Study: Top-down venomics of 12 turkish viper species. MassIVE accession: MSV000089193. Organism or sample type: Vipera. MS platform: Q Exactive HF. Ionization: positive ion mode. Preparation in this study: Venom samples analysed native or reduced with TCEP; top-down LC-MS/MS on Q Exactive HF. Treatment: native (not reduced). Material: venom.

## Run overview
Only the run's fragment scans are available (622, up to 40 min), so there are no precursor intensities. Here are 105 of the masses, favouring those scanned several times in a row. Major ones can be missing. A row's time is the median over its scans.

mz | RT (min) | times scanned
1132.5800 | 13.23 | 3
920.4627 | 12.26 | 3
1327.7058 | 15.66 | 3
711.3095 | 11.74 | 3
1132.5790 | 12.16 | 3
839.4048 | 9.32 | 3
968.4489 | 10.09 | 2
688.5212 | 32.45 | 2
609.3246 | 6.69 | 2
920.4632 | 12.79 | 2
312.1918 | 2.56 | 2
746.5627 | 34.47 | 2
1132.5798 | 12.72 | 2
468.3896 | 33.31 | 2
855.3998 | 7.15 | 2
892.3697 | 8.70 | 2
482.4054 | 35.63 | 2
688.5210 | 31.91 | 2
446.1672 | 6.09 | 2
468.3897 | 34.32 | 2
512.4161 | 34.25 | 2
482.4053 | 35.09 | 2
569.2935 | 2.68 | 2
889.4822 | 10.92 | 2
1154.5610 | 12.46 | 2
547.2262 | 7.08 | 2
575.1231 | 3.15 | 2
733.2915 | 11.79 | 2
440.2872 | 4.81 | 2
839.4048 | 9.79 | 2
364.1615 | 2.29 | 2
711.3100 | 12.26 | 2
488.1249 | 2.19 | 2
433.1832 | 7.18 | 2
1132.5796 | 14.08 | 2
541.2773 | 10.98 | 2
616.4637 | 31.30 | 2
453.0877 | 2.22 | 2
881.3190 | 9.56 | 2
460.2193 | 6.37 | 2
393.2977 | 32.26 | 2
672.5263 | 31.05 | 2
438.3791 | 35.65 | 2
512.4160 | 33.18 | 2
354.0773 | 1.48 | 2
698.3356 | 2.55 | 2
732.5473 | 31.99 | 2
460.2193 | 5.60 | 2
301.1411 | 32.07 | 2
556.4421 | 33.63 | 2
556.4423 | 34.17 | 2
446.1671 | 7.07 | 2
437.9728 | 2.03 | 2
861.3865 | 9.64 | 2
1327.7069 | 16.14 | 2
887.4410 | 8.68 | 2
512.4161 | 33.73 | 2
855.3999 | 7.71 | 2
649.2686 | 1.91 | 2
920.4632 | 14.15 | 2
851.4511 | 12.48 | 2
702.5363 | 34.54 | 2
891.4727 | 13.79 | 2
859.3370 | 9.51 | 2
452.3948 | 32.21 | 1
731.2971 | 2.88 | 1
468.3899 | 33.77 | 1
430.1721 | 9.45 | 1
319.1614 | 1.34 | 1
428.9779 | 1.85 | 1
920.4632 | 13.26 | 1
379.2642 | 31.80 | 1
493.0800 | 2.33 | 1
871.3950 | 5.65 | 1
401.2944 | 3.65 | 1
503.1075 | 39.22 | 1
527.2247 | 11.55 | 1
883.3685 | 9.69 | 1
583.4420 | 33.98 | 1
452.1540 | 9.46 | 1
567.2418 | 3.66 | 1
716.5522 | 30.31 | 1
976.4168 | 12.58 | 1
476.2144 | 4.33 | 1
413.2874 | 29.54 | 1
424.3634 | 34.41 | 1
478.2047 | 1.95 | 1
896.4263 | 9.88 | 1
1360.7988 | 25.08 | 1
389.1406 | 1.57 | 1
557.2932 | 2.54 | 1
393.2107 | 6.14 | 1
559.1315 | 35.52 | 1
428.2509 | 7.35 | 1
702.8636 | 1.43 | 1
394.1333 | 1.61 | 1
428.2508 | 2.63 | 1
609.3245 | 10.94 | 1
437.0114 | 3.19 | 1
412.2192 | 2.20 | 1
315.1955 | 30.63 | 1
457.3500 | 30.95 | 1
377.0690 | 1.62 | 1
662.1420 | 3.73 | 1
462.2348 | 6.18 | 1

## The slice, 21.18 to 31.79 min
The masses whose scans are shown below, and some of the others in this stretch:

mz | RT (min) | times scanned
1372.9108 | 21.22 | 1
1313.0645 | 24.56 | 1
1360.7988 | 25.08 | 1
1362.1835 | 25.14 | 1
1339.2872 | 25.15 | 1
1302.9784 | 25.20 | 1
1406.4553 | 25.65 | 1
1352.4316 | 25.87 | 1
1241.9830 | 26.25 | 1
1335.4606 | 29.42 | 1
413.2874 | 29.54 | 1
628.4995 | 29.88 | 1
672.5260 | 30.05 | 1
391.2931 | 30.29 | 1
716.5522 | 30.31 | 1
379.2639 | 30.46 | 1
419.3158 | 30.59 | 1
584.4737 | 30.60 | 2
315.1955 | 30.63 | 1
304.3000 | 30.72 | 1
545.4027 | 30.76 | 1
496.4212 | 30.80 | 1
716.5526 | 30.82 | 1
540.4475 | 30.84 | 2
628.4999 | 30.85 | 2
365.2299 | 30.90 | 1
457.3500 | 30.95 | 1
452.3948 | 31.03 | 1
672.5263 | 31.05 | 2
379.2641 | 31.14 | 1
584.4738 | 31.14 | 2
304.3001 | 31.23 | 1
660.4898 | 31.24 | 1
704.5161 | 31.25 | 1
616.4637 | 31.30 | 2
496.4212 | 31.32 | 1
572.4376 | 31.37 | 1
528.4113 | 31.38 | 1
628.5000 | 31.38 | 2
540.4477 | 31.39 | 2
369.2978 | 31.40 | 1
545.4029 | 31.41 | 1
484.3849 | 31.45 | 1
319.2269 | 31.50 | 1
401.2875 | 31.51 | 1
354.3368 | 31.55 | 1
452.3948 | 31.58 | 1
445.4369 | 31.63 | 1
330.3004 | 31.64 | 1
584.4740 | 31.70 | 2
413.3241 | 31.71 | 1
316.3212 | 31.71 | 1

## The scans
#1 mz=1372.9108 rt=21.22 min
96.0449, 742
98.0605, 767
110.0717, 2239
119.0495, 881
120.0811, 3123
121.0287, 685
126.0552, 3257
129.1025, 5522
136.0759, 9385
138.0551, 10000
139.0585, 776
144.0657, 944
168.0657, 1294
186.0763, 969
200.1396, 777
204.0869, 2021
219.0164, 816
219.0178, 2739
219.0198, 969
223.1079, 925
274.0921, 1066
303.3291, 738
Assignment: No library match. Formula: undetermined. Low-mass fragments fit 168.0657 C8H10NO3+, 144.0657 C6H10NO3+, 138.0551 C7H8NO2+, 136.0759 C8H10NO+, 129.1025 C6H13N2O+, 126.0552 C6H8NO2+, 120.0811 C8H10N+, 110.0717 C5H8N3+, 98.0605 C5H8NO+, 96.0449 C5H6NO+. Often a marker: 136.0759 (tyrosine immonium), 120.0811 (phenylalanine immonium), 110.0717 (histidine immonium); isomers are possible.

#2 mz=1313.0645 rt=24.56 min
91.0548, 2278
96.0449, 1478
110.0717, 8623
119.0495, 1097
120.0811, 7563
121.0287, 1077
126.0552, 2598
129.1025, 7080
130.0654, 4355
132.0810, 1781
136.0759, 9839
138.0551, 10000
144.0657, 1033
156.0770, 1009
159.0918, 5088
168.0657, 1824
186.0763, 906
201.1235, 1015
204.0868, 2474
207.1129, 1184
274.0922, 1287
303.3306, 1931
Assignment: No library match. Formula: undetermined. Low-mass fragments fit 168.0657 C8H10NO3+, 159.0918 C10H11N2+, 156.0770 C6H10N3O2+, 144.0657 C6H10NO3+, 138.0551 C7H8NO2+, 136.0759 C8H10NO+, 132.0810 C9H10N+, 130.0654 C9H8N+, 129.1025 C6H13N2O+, 126.0552 C6H8NO2+, 120.0811 C8H10N+, 110.0717 C5H8N3+, 96.0449 C5H6NO+, 91.0548 C7H7+. Often a marker: 159.0918 (tryptophan immonium), 136.0759 (tyrosine immonium), 130.0654 (indole methylene); isomers are possible.

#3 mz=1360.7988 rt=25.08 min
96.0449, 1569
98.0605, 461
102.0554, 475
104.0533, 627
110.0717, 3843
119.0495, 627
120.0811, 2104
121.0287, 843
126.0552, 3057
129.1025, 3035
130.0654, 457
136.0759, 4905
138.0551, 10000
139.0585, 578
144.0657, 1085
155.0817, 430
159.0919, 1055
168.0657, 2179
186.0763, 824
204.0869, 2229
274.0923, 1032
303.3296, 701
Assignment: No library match. Formula: undetermined. Low-mass fragments fit 168.0657 C8H10NO3+, 159.0919 C10H11N2+, 144.0657 C6H10NO3+, 138.0551 C7H8NO2+, 136.0759 C8H10NO+, 129.1025 C6H13N2O+, 126.0552 C6H8NO2+, 120.0811 C8H10N+, 110.0717 C5H8N3+, 96.0449 C5H6NO+. Often a marker: 136.0759 (tyrosine immonium), 120.0811 (phenylalanine immonium), 110.0717 (histidine immonium); isomers are possible.

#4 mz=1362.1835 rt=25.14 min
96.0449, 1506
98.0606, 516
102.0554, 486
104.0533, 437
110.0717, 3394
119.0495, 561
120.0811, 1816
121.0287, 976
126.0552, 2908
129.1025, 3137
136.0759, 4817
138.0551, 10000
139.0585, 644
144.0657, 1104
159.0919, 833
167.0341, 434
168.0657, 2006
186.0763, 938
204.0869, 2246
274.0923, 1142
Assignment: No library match. Formula: undetermined. Low-mass fragments fit 168.0657 C8H10NO3+, 159.0919 C10H11N2+, 144.0657 C6H10NO3+, 138.0551 C7H8NO2+, 136.0759 C8H10NO+, 129.1025 C6H13N2O+, 126.0552 C6H8NO2+, 120.0811 C8H10N+, 110.0717 C5H8N3+, 98.0606 C5H8NO+, 96.0449 C5H6NO+. Often a marker: 136.0759 (tyrosine immonium), 120.0811 (phenylalanine immonium), 110.0717 (histidine immonium); isomers are possible.

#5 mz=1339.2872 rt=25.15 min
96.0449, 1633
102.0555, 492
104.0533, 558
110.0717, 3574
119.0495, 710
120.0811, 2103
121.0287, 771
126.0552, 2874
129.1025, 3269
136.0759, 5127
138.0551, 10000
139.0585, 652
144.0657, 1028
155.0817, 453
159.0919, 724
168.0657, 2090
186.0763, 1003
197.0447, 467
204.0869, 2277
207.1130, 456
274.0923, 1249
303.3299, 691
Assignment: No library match. Formula: undetermined. Low-mass fragments fit 168.0657 C8H10NO3+, 159.0919 C10H11N2+, 144.0657 C6H10NO3+, 138.0551 C7H8NO2+, 136.0759 C8H10NO+, 129.1025 C6H13N2O+, 126.0552 C6H8NO2+, 120.0811 C8H10N+, 110.0717 C5H8N3+, 96.0449 C5H6NO+. Often a marker: 136.0759 (tyrosine immonium), 120.0811 (phenylalanine immonium), 110.0717 (histidine immonium); isomers are possible.

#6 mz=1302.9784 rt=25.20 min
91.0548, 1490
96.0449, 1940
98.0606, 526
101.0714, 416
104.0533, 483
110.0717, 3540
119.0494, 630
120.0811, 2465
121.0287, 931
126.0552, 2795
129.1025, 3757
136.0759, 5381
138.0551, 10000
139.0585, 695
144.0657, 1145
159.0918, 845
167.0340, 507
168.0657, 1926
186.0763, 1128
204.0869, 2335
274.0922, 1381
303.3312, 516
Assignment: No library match. Formula: undetermined. Low-mass fragments fit 168.0657 C8H10NO3+, 159.0918 C10H11N2+, 144.0657 C6H10NO3+, 138.0551 C7H8NO2+, 136.0759 C8H10NO+, 129.1025 C6H13N2O+, 126.0552 C6H8NO2+, 120.0811 C8H10N+, 110.0717 C5H8N3+, 98.0606 C5H8NO+, 96.0449 C5H6NO+, 91.0548 C7H7+. Often a marker: 136.0759 (tyrosine immonium), 120.0811 (phenylalanine immonium), 110.0717 (histidine immonium); isomers are possible.

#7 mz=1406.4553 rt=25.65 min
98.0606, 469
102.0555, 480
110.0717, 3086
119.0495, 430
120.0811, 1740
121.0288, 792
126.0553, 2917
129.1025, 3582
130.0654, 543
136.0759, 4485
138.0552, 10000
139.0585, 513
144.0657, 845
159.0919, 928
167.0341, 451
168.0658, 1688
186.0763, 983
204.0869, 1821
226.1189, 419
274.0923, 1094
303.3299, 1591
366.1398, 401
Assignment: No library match. Formula: undetermined. Low-mass fragments fit 168.0658 C8H10NO3+, 159.0919 C10H11N2+, 144.0657 C6H10NO3+, 138.0552 C7H8NO2+, 136.0759 C8H10NO+, 130.0654 C9H8N+, 129.1025 C6H13N2O+, 126.0553 C6H8NO2+, 120.0811 C8H10N+, 110.0717 C5H8N3+. Often a marker: 136.0759 (tyrosine immonium), 120.0811 (phenylalanine immonium), 110.0717 (histidine immonium); isomers are possible.

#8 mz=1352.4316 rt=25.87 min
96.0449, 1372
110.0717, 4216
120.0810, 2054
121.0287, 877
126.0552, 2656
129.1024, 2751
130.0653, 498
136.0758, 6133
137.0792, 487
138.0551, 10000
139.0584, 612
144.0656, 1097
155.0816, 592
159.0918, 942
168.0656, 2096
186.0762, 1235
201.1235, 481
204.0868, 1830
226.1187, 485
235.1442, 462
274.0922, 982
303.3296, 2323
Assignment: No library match. Formula: undetermined. Low-mass fragments fit 168.0656 C8H10NO3+, 159.0918 C10H11N2+, 155.0816 C7H11N2O2+, 144.0656 C6H10NO3+, 138.0551 C7H8NO2+, 136.0758 C8H10NO+, 129.1024 C6H13N2O+, 126.0552 C6H8NO2+, 120.0810 C8H10N+, 110.0717 C5H8N3+, 96.0449 C5H6NO+. Often a marker: 136.0758 (tyrosine immonium), 120.0810 (phenylalanine immonium), 110.0717 (histidine immonium); isomers are possible.

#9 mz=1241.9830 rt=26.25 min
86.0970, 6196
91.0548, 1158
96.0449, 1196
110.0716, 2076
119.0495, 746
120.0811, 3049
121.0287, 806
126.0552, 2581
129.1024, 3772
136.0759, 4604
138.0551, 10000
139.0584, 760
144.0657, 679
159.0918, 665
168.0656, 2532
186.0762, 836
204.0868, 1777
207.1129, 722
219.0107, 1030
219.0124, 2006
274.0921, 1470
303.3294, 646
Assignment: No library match. Formula: undetermined. Low-mass fragments fit 168.0656 C8H10NO3+, 159.0918 C10H11N2+, 144.0657 C6H10NO3+, 138.0551 C7H8NO2+, 136.0759 C8H10NO+, 129.1024 C6H13N2O+, 126.0552 C6H8NO2+, 120.0811 C8H10N+, 110.0716 C5H8N3+, 96.0449 C5H6NO+, 91.0548 C7H7+, 86.0970 C5H12N+. Often a marker: 136.0759 (tyrosine immonium), 120.0811 (phenylalanine immonium), 110.0716 (histidine immonium); isomers are possible.

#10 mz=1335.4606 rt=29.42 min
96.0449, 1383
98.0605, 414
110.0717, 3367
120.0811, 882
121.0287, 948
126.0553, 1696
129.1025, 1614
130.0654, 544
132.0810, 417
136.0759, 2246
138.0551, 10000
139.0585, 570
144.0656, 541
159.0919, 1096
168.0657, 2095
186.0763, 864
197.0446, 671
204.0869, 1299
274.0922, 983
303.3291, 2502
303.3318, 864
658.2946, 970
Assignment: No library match. Formula: undetermined. Low-mass fragments fit 168.0657 C8H10NO3+, 159.0919 C10H11N2+, 144.0656 C6H10NO3+, 138.0551 C7H8NO2+, 136.0759 C8H10NO+, 130.0654 C9H8N+, 129.1025 C6H13N2O+, 126.0553 C6H8NO2+, 120.0811 C8H10N+, 110.0717 C5H8N3+, 96.0449 C5H6NO+. Often a marker: 136.0759 (tyrosine immonium), 110.0717 (histidine immonium); isomers are possible.

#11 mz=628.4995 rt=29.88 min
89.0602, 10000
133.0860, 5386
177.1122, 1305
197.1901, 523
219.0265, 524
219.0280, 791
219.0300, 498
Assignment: Tentatively CCCCCCCCCCCCCCOCCOCCOCCOCCOCCOCCOCCOCCOCCO or a related isomer (C32H66O10, [M+NH4]+). (p = 0.64). Class: Organooxygen compounds.
Peaks: 89.0602: C4H9O2+ | 133.0860: C6H13O3+ | 177.1122: C8H17O4+ | 197.1901: C13H25O+

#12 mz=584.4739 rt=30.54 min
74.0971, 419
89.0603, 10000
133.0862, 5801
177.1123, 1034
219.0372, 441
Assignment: Tentatively CCCCCCCCCCCCCCOCCOCCOCCOCCOCCOCCOCCOCCO or a related isomer (C30H62O9, [M+NH4]+). (p = 0.59). Class: Organooxygen compounds.
Peaks: 89.0603: C4H9O2+ | 133.0862: C6H13O3+ | 177.1123: C8H17O4+

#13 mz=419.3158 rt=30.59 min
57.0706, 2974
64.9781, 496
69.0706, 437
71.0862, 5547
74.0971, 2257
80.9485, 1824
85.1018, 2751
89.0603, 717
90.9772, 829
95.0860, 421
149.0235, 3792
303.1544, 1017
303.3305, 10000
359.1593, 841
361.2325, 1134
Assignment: C26H43O4+; most likely C26H42O4 as [M+H]+. No structure assigned.

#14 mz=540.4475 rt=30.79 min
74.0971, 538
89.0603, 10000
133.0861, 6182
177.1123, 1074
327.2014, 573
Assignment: Tentatively CCCCCCCCCCCCCCOCCOCCOCCOCCOCCOCCOCCO or a related isomer (C28H58O8, [M+NH4]+). (p = 0.59).
Peaks: 327.2014: C14H31O8+

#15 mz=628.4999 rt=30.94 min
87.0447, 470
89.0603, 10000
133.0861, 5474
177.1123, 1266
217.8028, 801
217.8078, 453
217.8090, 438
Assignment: Tentatively CCCCCCCCCCCCCCOCCOCCOCCOCCOCCOCCOCCOCCOCCO or a related isomer (C32H66O10, [M+NH4]+). (p = 0.64). Class: Organooxygen compounds.
Peaks: 87.0447: C4H7O2+ | 89.0603: C4H9O2+ | 133.0861: C6H13O3+ | 177.1123: C8H17O4+

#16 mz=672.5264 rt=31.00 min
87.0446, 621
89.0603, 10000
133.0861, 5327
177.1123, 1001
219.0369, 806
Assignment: Likely CCCCCCCCCCCCCCOCCOCCOCCOCCOCCOCCOCCOCCOCCOCCO or a close isomer (C34H70O11, [M+NH4]+). (p = 0.73). Class: Organooxygen compounds.
Peaks: 87.0446: C4H7O2+ | 89.0603: C4H9O2+ | 133.0861: C6H13O3+ | 177.1123: C8H17O4+

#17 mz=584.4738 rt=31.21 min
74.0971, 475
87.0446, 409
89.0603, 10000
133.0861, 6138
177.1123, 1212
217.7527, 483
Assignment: Tentatively CCCCCCCCCCCCCCOCCOCCOCCOCCOCCOCCOCCOCCO or a related isomer (C30H62O9, [M+NH4]+). (p = 0.59). Class: Organooxygen compounds.
Peaks: 87.0446: C4H7O2+ | 89.0603: C4H9O2+ | 133.0861: C6H13O3+ | 177.1123: C8H17O4+

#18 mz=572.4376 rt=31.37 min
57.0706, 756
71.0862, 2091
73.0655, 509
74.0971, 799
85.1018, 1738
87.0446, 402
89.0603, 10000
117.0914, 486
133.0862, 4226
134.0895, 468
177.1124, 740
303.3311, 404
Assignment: Tentatively CCCCCCCCCCOCCOCCOCCOCCOCCOCCOCCOCCOCCO or a related isomer (C28H58O10, [M+NH4]+). (p = 0.53). Class: Organooxygen compounds.
Peaks: 57.0706: C4H9+ | 71.0862: C5H11+ | 73.0655: C4H9O+ | 85.1018: C6H13+ | 87.0446: C4H7O2+ | 89.0603: C4H9O2+ | 117.0914: C6H13O2+ | 133.0862: C6H13O3+ | 177.1124: C8H17O4+

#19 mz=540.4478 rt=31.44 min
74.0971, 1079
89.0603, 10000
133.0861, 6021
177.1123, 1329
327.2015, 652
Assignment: Tentatively CCCCCCCCCCCCCCOCCOCCOCCOCCOCCOCCOCCO or a related isomer (C28H58O8, [M+NH4]+). (p = 0.59).
Peaks: 327.2015: C14H31O8+

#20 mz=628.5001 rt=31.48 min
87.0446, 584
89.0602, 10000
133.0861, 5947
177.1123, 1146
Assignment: Tentatively CCCCCCCCCCCCCCOCCOCCOCCOCCOCCOCCOCCOCCOCCO or a related isomer (C32H66O10, [M+NH4]+). (p = 0.65). Class: Organooxygen compounds.
Peaks: 87.0446: C4H7O2+ | 89.0602: C4H9O2+ | 133.0861: C6H13O3+ | 177.1123: C8H17O4+

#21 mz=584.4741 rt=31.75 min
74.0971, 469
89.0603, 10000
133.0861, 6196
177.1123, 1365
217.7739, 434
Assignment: Tentatively CCCCCCCCCCCCCCOCCOCCOCCOCCOCCOCCOCCOCCO or a related isomer (C30H62O9, [M+NH4]+). (p = 0.59). Class: Organooxygen compounds.
Peaks: 89.0603: C4H9O2+ | 133.0861: C6H13O3+ | 177.1123: C8H17O4+

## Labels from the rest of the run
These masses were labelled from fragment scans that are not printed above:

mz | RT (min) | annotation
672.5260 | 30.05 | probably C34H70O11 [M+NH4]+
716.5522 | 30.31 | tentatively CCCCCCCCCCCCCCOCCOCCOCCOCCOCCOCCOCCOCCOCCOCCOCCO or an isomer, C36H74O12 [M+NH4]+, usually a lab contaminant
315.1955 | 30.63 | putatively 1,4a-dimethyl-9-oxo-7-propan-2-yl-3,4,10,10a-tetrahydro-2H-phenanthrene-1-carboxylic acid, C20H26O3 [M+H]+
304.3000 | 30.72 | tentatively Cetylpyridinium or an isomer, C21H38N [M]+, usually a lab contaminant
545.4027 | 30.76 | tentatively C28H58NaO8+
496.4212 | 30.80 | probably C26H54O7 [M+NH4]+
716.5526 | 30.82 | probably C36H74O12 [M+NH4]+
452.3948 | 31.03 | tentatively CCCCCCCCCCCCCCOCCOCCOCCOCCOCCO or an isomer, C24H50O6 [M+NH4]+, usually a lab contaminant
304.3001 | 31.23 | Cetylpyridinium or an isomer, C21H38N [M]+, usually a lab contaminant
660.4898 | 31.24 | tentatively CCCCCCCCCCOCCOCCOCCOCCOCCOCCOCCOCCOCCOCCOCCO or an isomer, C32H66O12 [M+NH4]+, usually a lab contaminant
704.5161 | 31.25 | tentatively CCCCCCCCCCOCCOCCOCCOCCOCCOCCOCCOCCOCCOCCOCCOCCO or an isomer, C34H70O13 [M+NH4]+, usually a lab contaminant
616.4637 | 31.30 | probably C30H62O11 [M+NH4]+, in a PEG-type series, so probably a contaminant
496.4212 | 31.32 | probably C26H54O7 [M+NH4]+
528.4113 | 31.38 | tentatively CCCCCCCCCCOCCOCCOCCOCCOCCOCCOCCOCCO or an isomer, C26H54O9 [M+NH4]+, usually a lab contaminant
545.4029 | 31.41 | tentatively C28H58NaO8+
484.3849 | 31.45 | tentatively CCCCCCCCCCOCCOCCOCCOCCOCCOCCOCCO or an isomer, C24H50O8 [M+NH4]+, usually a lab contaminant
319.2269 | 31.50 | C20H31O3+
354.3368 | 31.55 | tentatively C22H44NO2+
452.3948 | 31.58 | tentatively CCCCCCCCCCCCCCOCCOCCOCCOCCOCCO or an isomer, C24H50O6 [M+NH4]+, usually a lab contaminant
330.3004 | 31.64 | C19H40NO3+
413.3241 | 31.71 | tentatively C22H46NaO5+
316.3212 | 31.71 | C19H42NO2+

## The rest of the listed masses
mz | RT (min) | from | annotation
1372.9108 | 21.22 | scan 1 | not assigned
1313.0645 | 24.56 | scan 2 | not assigned
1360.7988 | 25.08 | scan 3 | not assigned
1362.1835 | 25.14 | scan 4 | not assigned
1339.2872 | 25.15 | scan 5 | not assigned
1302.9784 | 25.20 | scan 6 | not assigned
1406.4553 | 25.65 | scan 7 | not assigned
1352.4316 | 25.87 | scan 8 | not assigned
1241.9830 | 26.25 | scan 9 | not assigned
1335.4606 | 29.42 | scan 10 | not assigned
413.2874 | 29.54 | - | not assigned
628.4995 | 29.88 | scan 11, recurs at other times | tentatively CCCCCCCCCCCCCCOCCOCCOCCOCCOCCOCCOCCOCCOCCO or an isomer, C32H66O10 [M+NH4]+, usually a lab contaminant (perhaps background, or a peak's tail)
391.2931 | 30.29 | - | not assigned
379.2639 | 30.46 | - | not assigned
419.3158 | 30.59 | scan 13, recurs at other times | probably C26H42O4 [M+H]+ (perhaps background, or a peak's tail)
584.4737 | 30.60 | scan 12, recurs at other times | tentatively CCCCCCCCCCCCCCOCCOCCOCCOCCOCCOCCOCCOCCO or an isomer, C30H62O9 [M+NH4]+, usually a lab contaminant (perhaps background, or a peak's tail)
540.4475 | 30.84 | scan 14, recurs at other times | tentatively CCCCCCCCCCCCCCOCCOCCOCCOCCOCCOCCOCCO or an isomer, C28H58O8 [M+NH4]+, usually a lab contaminant (perhaps background, or a peak's tail)
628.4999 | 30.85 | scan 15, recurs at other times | tentatively CCCCCCCCCCCCCCOCCOCCOCCOCCOCCOCCOCCOCCOCCO or an isomer, C32H66O10 [M+NH4]+, usually a lab contaminant (perhaps background, or a peak's tail)
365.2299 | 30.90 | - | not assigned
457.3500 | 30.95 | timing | probably [M+Na]+ of the molecule that gives 452.3948 (tentatively CCCCCCCCCCCCCCOCCOCCOCCOCCOCCO or an isomer), usually a lab contaminant
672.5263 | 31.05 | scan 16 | likely CCCCCCCCCCCCCCOCCOCCOCCOCCOCCOCCOCCOCCOCCOCCO or an isomer, C34H70O11 [M+NH4]+, usually a lab contaminant
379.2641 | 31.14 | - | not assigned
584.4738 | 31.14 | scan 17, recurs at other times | tentatively CCCCCCCCCCCCCCOCCOCCOCCOCCOCCOCCOCCOCCO or an isomer, C30H62O9 [M+NH4]+, usually a lab contaminant (perhaps background, or a peak's tail)
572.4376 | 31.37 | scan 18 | tentatively CCCCCCCCCCOCCOCCOCCOCCOCCOCCOCCOCCOCCO or an isomer, C28H58O10 [M+NH4]+, usually a lab contaminant
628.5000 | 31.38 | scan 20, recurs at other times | tentatively CCCCCCCCCCCCCCOCCOCCOCCOCCOCCOCCOCCOCCOCCO or an isomer, C32H66O10 [M+NH4]+, usually a lab contaminant (perhaps background, or a peak's tail)
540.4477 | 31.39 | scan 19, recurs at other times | tentatively CCCCCCCCCCCCCCOCCOCCOCCOCCOCCOCCOCCO or an isomer, C28H58O8 [M+NH4]+, usually a lab contaminant (perhaps background, or a peak's tail)
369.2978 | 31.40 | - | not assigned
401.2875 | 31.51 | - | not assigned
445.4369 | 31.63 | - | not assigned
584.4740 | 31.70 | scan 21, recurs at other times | tentatively CCCCCCCCCCCCCCOCCOCCOCCOCCOCCOCCOCCOCCO or an isomer, C30H62O9 [M+NH4]+, usually a lab contaminant (perhaps background, or a peak's tail)

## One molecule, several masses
- At 31.03 min, 2 masses probably come from one molecule, tentatively CCCCCCCCCCCCCCOCCOCCOCCOCCOCCO or an isomer (C24H50O6), usually a lab contaminant: 452.3948 [M+NH4]+ and 457.3500 [M+Na]+.